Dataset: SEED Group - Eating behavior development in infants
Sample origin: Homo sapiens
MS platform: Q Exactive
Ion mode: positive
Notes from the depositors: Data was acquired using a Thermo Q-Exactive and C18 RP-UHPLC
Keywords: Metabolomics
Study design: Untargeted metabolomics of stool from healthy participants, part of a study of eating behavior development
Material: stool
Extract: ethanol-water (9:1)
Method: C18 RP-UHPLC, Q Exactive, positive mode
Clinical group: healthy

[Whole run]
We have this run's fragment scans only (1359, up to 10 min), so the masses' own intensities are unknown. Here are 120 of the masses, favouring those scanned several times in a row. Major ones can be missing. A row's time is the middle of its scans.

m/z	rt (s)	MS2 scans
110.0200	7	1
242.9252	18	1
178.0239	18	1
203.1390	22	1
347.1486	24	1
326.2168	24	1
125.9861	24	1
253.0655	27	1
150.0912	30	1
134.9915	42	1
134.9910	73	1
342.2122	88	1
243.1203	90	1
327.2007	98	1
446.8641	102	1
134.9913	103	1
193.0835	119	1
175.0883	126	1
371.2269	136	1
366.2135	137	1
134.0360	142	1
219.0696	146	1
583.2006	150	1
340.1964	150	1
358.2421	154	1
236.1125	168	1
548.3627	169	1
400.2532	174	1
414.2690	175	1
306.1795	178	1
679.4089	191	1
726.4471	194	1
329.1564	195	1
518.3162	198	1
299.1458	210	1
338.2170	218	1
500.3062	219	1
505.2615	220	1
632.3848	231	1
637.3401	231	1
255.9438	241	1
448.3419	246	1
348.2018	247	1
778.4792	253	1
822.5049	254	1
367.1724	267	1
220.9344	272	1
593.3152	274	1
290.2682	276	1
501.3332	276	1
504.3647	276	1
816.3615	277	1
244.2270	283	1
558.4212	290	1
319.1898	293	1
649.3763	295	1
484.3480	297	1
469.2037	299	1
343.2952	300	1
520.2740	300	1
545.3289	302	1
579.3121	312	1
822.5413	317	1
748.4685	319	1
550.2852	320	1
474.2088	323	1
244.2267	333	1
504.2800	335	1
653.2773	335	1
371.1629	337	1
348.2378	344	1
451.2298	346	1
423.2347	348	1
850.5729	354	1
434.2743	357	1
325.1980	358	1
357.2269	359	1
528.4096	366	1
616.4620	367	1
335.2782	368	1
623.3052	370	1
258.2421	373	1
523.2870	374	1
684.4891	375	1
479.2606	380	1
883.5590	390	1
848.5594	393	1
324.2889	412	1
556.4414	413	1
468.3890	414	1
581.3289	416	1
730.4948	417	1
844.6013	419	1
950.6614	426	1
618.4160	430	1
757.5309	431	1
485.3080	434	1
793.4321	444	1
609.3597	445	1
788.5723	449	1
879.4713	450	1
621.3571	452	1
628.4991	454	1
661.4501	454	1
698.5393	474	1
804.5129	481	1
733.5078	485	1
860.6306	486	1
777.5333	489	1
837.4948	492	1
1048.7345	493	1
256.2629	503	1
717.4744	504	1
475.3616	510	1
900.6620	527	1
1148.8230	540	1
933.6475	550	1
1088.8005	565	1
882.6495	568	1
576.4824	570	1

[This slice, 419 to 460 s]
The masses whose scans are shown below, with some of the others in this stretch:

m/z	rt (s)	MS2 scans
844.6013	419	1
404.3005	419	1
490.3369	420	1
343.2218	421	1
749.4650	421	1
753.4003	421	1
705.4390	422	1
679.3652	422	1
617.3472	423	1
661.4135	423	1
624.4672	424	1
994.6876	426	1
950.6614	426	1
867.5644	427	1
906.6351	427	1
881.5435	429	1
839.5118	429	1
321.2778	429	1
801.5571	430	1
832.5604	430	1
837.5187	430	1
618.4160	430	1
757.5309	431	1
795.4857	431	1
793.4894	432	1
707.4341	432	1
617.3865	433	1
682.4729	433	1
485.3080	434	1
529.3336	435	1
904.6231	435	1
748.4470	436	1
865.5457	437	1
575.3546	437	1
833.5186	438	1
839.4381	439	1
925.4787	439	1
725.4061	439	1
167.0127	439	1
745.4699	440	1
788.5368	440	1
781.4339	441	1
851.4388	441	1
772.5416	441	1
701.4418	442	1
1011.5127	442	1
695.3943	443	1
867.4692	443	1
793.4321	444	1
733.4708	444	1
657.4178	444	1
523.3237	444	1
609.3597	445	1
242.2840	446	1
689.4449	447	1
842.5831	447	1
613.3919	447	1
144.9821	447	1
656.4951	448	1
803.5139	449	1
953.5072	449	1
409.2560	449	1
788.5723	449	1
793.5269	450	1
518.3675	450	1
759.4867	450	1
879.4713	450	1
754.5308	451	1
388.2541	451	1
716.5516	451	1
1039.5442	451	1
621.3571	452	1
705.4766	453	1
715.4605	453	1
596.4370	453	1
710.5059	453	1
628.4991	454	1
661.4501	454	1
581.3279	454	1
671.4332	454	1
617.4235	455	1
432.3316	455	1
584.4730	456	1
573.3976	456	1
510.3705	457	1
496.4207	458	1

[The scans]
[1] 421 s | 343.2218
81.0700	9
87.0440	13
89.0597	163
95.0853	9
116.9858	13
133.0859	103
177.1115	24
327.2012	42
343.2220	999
Fragment formulas: 95.0853 C7H11+, 87.0440 C4H7O2+, 81.0700 C6H9+. Likely formula C20H32O3 ([M+Na]+, ion C20H32NaO3+).

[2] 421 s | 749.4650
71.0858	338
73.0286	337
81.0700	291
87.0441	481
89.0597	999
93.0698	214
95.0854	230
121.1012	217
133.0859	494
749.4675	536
Likely formula C36H70O14 ([M+Na]+, ion C36H70NaO14+). Another ion of the same compound would help confirm this.

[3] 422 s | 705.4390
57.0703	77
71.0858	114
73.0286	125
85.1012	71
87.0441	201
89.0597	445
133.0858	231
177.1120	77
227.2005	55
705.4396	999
Tentative composition C34H66NaO13+. A better scan would help confirm this.
Ranked candidates for C34H66O13 [M+Na]+: CCCCCCCCCCCCCC(=O)OCCOCCOCCOCCOCCOCCOCCOCCOCCOCC(=O)O (in silico), p=0.07 | CCCCCCCCCCCC(=O)OCCOCCOCCOCCOCCOCCOCCOCCOCCOCCOC(C)=O, p=0.03 | not listed, p=0.90

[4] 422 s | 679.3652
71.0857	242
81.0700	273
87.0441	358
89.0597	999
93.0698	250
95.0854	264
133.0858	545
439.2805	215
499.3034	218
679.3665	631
Neutral losses: C6H12O6 to 499.3034. Fragments with one fitting formula: 95.0854 C7H11+, 93.0698 C7H9+, 89.0597 C4H9O2+, 87.0441 C4H7O2+, 81.0700 C6H9+. Possible markers: 89.0597 (polyethylene glycol unit).

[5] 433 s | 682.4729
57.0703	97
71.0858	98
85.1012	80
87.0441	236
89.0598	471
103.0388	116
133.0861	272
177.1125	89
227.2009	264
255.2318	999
Tentative composition C32H69NNaO12+. Another ion of the same compound would help confirm this.

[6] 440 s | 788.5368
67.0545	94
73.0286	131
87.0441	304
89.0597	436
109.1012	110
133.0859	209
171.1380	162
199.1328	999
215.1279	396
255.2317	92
Likely formula C38H74O15 ([M+NH4]+, ion C38H78NO15+).

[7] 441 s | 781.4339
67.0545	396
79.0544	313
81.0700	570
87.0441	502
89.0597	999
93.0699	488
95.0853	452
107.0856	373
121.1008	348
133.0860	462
Fragments with one fitting formula: 95.0853 C7H11+, 93.0699 C7H9+, 89.0597 C4H9O2+, 87.0441 C4H7O2+, 81.0700 C6H9+. Possible markers: 89.0597 (polyethylene glycol unit).

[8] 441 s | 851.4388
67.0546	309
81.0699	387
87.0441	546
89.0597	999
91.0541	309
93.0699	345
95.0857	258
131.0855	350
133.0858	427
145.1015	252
Fragments with one fitting formula: 131.0855 C10H11+, 93.0699 C7H9+, 89.0597 C4H9O2+, 87.0441 C4H7O2+, 81.0699 C6H9+. Possible markers: 89.0597 (polyethylene glycol unit). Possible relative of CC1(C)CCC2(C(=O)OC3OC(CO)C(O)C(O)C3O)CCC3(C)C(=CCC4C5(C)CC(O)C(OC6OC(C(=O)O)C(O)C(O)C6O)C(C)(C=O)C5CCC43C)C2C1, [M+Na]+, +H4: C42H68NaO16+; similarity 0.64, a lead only.

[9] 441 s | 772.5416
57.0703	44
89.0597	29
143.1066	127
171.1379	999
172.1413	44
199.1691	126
Assigned product ions: 199.1691 C12H23O2+, 171.1379 C10H19O2+, 143.1066 C8H15O2+, 57.0703 C4H9+. Tentatively CCCCCCCC(=O)OCCOCCOCCOCCOCCOCCOCCOCCOCCOCCOCCOC(=O)CCCCCCC or a related isomer (C38H74O14, [M+NH4]+).
Ranked candidates for C38H74O14 [M+NH4]+: CCCCCCCC(=O)OCCOCCOCCOCCOCCOCCOCCOCCOCCOCCOCCOC(=O)CCCCCCC, p=0.28 | CCCCCCCCCC(=O)OCCOCCOCCOCCOCCOCCOCCOCCOCCOCCOCCOC(=O)CCCCC, p=0.24 | CCCCCCCC(=O)OCCOCCOCCOCCOCCOCCOCCOCCOCCOCCOCCOC(=O)C(CC)CCCC, p=0.14 | CCCCC(CC)C(=O)OCCOCCOCCOCCOCCOCCOCCOCCOCCOCCOCCOC(=O)C(CC)CCCC, p=0.05 | not listed, p=0.29

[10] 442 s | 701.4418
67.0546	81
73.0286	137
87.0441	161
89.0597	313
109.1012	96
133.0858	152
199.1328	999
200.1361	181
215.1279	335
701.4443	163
Likely formula C35H66O12 ([M+Na]+, ion C35H66NaO12+). Another ion of the same compound would help confirm this.

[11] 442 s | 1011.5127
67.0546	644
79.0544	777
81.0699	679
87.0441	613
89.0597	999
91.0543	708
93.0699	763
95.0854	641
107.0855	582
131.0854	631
Likely formula C49H80O20 ([M+Na]+, ion C49H80NaO20+). Another ion of the same compound would help confirm this.

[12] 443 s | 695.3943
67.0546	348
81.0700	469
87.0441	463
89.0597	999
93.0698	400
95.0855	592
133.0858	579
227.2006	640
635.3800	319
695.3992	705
Fragments with one fitting formula: 95.0855 C7H11+, 93.0698 C7H9+, 89.0597 C4H9O2+, 87.0441 C4H7O2+, 81.0700 C6H9+. Possible markers: 89.0597 (polyethylene glycol unit). Candidate ion formulas, none certain: C35H60NaO12+ 0.09.

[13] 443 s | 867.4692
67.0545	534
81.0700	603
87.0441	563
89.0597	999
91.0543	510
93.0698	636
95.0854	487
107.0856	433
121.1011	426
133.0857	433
Likely formula C43H72O16 ([M+Na]+, ion C43H72NaO16+). Another ion of the same compound would help confirm this.

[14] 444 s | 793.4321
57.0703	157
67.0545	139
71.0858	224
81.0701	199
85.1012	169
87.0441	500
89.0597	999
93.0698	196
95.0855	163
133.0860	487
Fragments with one fitting formula: 93.0698 C7H9+, 89.0597 C4H9O2+, 87.0441 C4H7O2+, 81.0701 C6H9+, 71.0858 C5H11+. Possible markers: 89.0597 (polyethylene glycol unit).

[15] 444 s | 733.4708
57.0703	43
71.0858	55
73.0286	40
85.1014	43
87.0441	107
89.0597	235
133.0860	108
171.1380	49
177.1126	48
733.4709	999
Tentative composition C36H70NaO13+. Another ion of the same compound would help confirm this.

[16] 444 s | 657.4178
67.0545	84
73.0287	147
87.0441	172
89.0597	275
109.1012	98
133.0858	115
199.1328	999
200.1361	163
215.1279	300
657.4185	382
Likely formula C33H62O11 ([M+Na]+, ion C33H62NaO11+). Another ion of the same compound would help confirm this.

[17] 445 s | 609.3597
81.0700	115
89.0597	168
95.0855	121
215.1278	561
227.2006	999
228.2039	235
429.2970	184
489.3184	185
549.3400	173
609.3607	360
Neutral losses: C2H4O2 to 549.3400, C6H12O6 to 429.2970. Fragments with one fitting formula: 95.0855 C7H11+, 89.0597 C4H9O2+, 81.0700 C6H9+. Possible markers: 89.0597 (polyethylene glycol unit). Candidate ion formulas, none certain: C33H53O10+ 0.08.

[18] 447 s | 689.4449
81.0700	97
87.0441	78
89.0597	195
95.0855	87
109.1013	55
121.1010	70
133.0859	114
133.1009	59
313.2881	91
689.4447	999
Peaks explained: 95.0855 C7H11+, 89.0597 C4H9O2+, 87.0441 C4H7O2+, 81.0700 C6H9+. Tentative composition C34H66NaO12+.

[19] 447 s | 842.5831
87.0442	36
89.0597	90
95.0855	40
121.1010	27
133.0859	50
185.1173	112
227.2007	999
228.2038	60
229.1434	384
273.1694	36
Peaks explained: 229.1434 C12H21O4+, 227.2007 C14H27O2+. Likely formula C42H80O15 ([M+NH4]+, ion C42H84NO15+).
Ranked candidates for C42H80O15 [M+NH4]+: CCCCCCCCCCCC(=O)OCCOCCOCCOCCOCCOCCOCCOCCOCCOCCOC(=O)CCCCCCCCC(=O)O (in silico), p=0.18 | not listed, p=0.82

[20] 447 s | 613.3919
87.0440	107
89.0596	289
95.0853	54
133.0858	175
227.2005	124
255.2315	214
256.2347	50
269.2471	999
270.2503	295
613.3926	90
Fragments with one fitting formula: 95.0853 C7H11+, 89.0596 C4H9O2+, 87.0440 C4H7O2+. Possible markers: 89.0596 (polyethylene glycol unit). Candidate ion formulas, none certain: C33H57O10+ 0.11.

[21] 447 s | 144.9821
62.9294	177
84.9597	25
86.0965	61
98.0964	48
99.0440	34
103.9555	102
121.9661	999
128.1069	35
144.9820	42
Reads as inorganic or metal-containing ion.

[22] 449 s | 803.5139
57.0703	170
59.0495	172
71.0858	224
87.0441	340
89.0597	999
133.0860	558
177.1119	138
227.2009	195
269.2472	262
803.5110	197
Likely formula C40H76O14 ([M+Na]+, ion C40H76NaO14+). Another ion of the same compound would help confirm this.

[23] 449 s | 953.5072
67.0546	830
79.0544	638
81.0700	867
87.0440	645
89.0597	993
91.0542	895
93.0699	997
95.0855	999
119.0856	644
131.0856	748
Likely formula C47H78O18 ([M+Na]+, ion C47H78NaO18+). Another ion of the same compound would help confirm this.

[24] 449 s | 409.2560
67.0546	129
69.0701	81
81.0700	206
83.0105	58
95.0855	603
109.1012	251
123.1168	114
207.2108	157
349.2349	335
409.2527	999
Neutral losses: C2H4O2 to 349.2349. Fragments with one fitting formula: 123.1168 C9H15+, 109.1012 C8H13+, 95.0855 C7H11+, 81.0700 C6H9+, 67.0546 C5H7+.

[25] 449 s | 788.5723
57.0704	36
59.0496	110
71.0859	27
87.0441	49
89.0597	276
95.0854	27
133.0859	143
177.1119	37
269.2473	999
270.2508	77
Peaks explained: 269.2473 C17H33O2+, 89.0597 C4H9O2+, 59.0496 C3H7O+. Tentative composition C39H82NO14+.
Ranked candidates for C39H78O14 [M+NH4]+: CCCCCCCCCCCCCCC(=O)OCCOCCOCCOCCOCCOCCOCCOCCOCCOCCOCCOCCO, p=0.47 | not listed, p=0.53

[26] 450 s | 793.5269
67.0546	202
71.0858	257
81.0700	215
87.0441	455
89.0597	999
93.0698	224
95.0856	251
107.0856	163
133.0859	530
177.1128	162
Likely formula C39H78O14 ([M+Na]+, ion C39H78NaO14+). Another ion of the same compound would help confirm this.

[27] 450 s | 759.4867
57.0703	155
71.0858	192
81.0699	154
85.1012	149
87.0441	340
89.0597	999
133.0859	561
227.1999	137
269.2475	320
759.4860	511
Likely formula C38H72O13 ([M+Na]+, ion C38H72NaO13+). Another ion of the same compound would help confirm this.

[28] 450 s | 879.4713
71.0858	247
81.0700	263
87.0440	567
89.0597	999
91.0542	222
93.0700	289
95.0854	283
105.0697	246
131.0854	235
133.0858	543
Tentative composition C44H72NaO16+. Another ion of the same compound would help confirm this.

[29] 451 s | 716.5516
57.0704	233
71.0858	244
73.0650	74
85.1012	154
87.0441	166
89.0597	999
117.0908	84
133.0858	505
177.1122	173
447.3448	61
Fragments: 177.1122 C8H17O4+, 89.0597 C4H9O2+, 87.0441 C4H7O2+, 85.1012 C6H13+, 71.0858 C5H11+, 57.0704 C4H9+. Tentatively CCCCCCCCCCCCCCOCCOCCOCCOCCOCCOCCOCCOCCOCCOCCOCCO or a related isomer (C36H74O12, [M+NH4]+). Class: Organooxygen compounds.

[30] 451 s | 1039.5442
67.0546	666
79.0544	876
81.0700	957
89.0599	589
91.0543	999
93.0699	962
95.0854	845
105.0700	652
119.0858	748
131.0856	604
Fragments with one fitting formula: 95.0854 C7H11+, 93.0699 C7H9+, 91.0543 C7H7+, 81.0700 C6H9+, 79.0544 C6H7+. Possible markers: 91.0543 (benzyl or tropylium).

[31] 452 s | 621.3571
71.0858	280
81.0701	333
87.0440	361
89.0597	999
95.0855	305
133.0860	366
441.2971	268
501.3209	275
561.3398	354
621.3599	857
Fragments with one fitting formula: 95.0855 C7H11+, 89.0597 C4H9O2+, 87.0440 C4H7O2+, 81.0701 C6H9+, 71.0858 C5H11+. Possible markers: 89.0597 (polyethylene glycol unit).

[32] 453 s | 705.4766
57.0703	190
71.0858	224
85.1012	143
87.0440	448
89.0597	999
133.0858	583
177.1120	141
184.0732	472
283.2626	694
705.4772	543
Fragments with one fitting formula: 89.0597 C4H9O2+, 87.0440 C4H7O2+, 85.1012 C6H13+, 71.0858 C5H11+, 57.0703 C4H9+. Possible markers: 89.0597 (polyethylene glycol unit). Candidate ion formulas, none certain: C37H69O12+ 0.20.

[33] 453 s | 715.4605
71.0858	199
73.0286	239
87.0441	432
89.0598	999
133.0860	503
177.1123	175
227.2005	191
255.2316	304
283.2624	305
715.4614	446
Likely formula C36H68O12 ([M+Na]+, ion C36H68NaO12+). Another ion of the same compound would help confirm this.

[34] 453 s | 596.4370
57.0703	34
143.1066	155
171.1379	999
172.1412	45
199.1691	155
Fragment formulas: 199.1691 C12H23O2+, 171.1379 C10H19O2+, 143.1066 C8H15O2+. [M+NH4]+ of C30H58O10; best candidate, uncertain: CCCCCCCC(=O)OCCOCCOCCOCCOCCOCCOCCOC(=O)CCCCCCC.
Ranked candidates for C30H58O10 [M+NH4]+: CCCCCCCC(=O)OCCOCCOCCOCCOCCOCCOCCOC(=O)CCCCCCC, p=0.53 | CCCCCCCCCC(=O)OCCOCCOCCOCCOCCOCCOCCOC(=O)CCCCC, p=0.22 | CCCCCCCC(=O)OCCOCCOCCOCCOCCOCCOCCOC(=O)C(CC)CCCC, p=0.04 | not listed, p=0.21

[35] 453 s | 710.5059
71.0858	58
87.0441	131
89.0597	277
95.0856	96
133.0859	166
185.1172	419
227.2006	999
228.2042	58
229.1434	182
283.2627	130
Comes out with scan 33, and the two masses fit one molecule, C36H68O12, as [M+Na]+ there and [M+NH4]+ here. That would make the ion C36H72NO12+.
Ranked candidates for C36H68O12 [M+NH4]+: CCCCCCCCCCCC(=O)OCCOCCOCCOCCOCCOCCOCCOC(=O)CCCCCCCCC(=O)O (in silico), p=0.18 | not listed, p=0.82

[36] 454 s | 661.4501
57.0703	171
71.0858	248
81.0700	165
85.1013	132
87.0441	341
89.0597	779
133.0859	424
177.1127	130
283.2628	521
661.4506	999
Likely formula C35H64O11 ([M+H]+, ion C35H65O11+). A better scan would help confirm this.
Ranked candidates for C35H64O11 [M+H]+: CCCCCCCCCc1ccc(OCCOCCOCCOCCOCCOCCOCCOCCOCCOCCO)cc1, p=0.27 | CCCCCCCCCc1ccccc1OCCOCCOCCOCCOCCOCCOCCOCCOCCOCCO, p=0.03 | not listed, p=0.70

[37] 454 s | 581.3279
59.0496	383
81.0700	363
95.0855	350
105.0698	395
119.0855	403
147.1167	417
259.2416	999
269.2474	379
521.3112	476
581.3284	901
Tentative composition C29H50NaO10+. Another ion of the same compound would help confirm this.

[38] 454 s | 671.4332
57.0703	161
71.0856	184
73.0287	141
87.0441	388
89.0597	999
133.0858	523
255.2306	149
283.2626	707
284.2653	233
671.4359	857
Tentative composition C34H64NaO11+. Another ion of the same compound would help confirm this.

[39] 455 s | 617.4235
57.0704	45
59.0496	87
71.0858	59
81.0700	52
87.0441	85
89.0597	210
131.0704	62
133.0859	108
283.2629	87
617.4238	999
Likely formula C31H62O10 ([M+Na]+, ion C31H62NaO10+). Another ion of the same compound would help confirm this.

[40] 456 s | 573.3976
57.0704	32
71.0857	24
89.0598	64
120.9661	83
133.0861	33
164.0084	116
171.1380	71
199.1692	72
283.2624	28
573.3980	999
Likely formula C29H58O9 ([M+Na]+, ion C29H58NaO9+). Another ion of the same compound would help confirm this.

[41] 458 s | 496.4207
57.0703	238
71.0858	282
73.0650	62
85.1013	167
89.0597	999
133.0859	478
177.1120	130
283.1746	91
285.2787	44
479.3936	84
Tentatively 3,6,9,12,15,18-Hexaoxadotriacontan-1-ol, CCCCCCCCCCCCCCOCCOCCOCCOCCOCCOCCO or a related isomer (C26H54O7, [M+NH4]+). Class: Organooxygen compounds.

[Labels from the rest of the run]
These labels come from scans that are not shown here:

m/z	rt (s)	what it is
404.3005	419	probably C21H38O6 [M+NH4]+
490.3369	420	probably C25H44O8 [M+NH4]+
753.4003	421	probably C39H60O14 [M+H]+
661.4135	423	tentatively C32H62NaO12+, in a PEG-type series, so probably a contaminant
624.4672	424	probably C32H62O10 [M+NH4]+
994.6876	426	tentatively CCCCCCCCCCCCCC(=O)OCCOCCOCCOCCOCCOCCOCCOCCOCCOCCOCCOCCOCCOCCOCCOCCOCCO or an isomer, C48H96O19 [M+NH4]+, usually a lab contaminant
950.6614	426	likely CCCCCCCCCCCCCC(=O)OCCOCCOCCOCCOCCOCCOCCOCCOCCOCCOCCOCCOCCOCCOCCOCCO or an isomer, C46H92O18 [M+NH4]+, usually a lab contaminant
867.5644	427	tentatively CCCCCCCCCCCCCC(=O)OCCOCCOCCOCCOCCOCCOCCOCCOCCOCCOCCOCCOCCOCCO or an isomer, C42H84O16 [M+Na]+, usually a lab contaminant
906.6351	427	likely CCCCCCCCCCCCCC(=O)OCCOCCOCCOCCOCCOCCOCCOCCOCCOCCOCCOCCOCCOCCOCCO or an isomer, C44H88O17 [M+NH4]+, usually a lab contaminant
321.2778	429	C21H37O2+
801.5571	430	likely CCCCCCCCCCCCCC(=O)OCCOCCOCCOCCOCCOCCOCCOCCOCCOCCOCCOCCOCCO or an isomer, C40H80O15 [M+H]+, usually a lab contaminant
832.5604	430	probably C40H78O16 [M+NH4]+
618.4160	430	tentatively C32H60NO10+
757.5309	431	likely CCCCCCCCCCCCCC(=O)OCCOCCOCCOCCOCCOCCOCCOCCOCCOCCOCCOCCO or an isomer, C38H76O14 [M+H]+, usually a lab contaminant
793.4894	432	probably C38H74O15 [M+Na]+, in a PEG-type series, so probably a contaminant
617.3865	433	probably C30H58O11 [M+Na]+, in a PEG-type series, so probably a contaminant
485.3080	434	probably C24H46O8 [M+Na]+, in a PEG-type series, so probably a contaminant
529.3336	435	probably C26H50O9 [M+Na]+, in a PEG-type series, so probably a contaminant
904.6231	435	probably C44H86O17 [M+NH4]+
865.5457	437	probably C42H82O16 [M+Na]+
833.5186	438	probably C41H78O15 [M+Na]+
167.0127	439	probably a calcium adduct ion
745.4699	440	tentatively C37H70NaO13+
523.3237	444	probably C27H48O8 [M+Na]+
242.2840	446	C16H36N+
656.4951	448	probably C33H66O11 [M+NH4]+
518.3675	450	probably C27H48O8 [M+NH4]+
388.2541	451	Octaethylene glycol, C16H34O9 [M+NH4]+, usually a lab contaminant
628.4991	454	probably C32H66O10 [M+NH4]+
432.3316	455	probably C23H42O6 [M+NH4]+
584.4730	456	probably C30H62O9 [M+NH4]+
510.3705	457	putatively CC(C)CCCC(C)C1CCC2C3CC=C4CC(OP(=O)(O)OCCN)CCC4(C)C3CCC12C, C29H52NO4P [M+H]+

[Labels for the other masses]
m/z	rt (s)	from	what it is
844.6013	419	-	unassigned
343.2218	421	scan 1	probably C20H32O3 [M+Na]+
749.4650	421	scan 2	probably C36H70O14 [M+Na]+, in a PEG-type series, so probably a contaminant
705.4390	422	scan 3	tentatively C34H66NaO13+, in a PEG-type series, so probably a contaminant
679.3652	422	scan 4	unassigned
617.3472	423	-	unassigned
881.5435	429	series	probably a PEG-type polymer or detergent, one of a series 44.026 Da apart in neutral mass
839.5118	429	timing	probably [M+K]+ of the molecule that gives 801.5571 (C40H80O15), usually a lab contaminant
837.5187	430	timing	probably [M+Na]+ of the molecule that gives 832.5604 (C40H78O16)
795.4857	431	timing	probably [M+K]+ of the molecule that gives 757.5309 (C38H76O14), usually a lab contaminant
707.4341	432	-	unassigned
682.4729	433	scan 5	tentatively C32H69NNaO12+
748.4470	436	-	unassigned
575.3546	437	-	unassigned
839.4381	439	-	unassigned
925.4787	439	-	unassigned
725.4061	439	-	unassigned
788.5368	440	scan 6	probably C38H74O15 [M+NH4]+
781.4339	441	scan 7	unassigned
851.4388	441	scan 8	unassigned
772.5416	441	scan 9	tentatively CCCCCCCC(=O)OCCOCCOCCOCCOCCOCCOCCOCCOCCOCCOCCOC(=O)CCCCCCC or an isomer, C38H74O14 [M+NH4]+, usually a lab contaminant
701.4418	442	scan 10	probably C35H66O12 [M+Na]+
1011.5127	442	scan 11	probably C49H80O20 [M+Na]+
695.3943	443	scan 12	unassigned
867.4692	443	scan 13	probably C43H72O16 [M+Na]+
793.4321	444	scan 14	unassigned
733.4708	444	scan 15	tentatively C36H70NaO13+
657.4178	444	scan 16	probably C33H62O11 [M+Na]+
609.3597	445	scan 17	unassigned
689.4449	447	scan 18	tentatively C34H66NaO12+
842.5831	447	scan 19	probably C42H80O15 [M+NH4]+
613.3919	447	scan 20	unassigned
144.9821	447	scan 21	probably an inorganic or metal-containing ion
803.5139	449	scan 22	probably C40H76O14 [M+Na]+
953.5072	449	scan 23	probably C47H78O18 [M+Na]+
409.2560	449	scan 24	unassigned
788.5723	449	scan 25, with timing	probably [M+NH4]+ of the molecule that gives 793.5269 (C39H78O14)
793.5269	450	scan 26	probably C39H78O14 [M+Na]+
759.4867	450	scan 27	probably C38H72O13 [M+Na]+
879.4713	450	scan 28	tentatively C44H72NaO16+
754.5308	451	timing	probably [M+NH4]+ of the molecule that gives 759.4867 (C38H72O13)
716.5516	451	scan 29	tentatively CCCCCCCCCCCCCCOCCOCCOCCOCCOCCOCCOCCOCCOCCOCCOCCO or an isomer, C36H74O12 [M+NH4]+, usually a lab contaminant
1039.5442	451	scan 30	unassigned
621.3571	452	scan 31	unassigned
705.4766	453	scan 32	unassigned
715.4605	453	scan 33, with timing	probably [M+Na]+ of the molecule that gives 710.5059 (C36H68O12)
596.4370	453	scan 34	tentatively CCCCCCCC(=O)OCCOCCOCCOCCOCCOCCOCCOC(=O)CCCCCCC, C30H58O10 [M+NH4]+, usually a lab contaminant
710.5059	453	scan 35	probably C36H68O12 [M+NH4]+
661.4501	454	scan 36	probably C35H64O11 [M+H]+
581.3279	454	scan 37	tentatively C29H50NaO10+
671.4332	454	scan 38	tentatively C34H64NaO11+
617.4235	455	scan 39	probably C31H62O10 [M+Na]+
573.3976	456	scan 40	probably C29H58O9 [M+Na]+
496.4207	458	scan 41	tentatively 3,6,9,12,15,18-Hexaoxadotriacontan-1-ol or an isomer, C26H54O7 [M+NH4]+, usually a lab contaminant

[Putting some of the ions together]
- At 430 s, 2 masses probably come from one molecule, likely CCCCCCCCCCCCCC(=O)OCCOCCOCCOCCOCCOCCOCCOCCOCCOCCOCCOCCOCCO or an isomer (C40H80O15), usually a lab contaminant: 801.5571 [M+H]+ and 839.5118 [M+K]+.
- At 430 s, 2 masses probably come from one molecule, C40H78O16: 832.5604 [M+NH4]+ and 837.5187 [M+Na]+.
- At 431 s, 2 masses probably come from one molecule, likely CCCCCCCCCCCCCC(=O)OCCOCCOCCOCCOCCOCCOCCOCCOCCOCCOCCOCCO or an isomer (C38H76O14), usually a lab contaminant: 757.5309 [M+H]+ and 795.4857 [M+K]+.
- At 450 s, 2 masses probably come from one molecule, C39H78O14: 793.5269 [M+Na]+ and 788.5723 [M+NH4]+.
- At 450 s, 2 masses probably come from one molecule, C38H72O13: 759.4867 [M+Na]+ and 754.5308 [M+NH4]+.
- At 453 s, 2 masses probably come from one molecule, C36H68O12: 710.5059 [M+NH4]+ and 715.4605 [M+Na]+.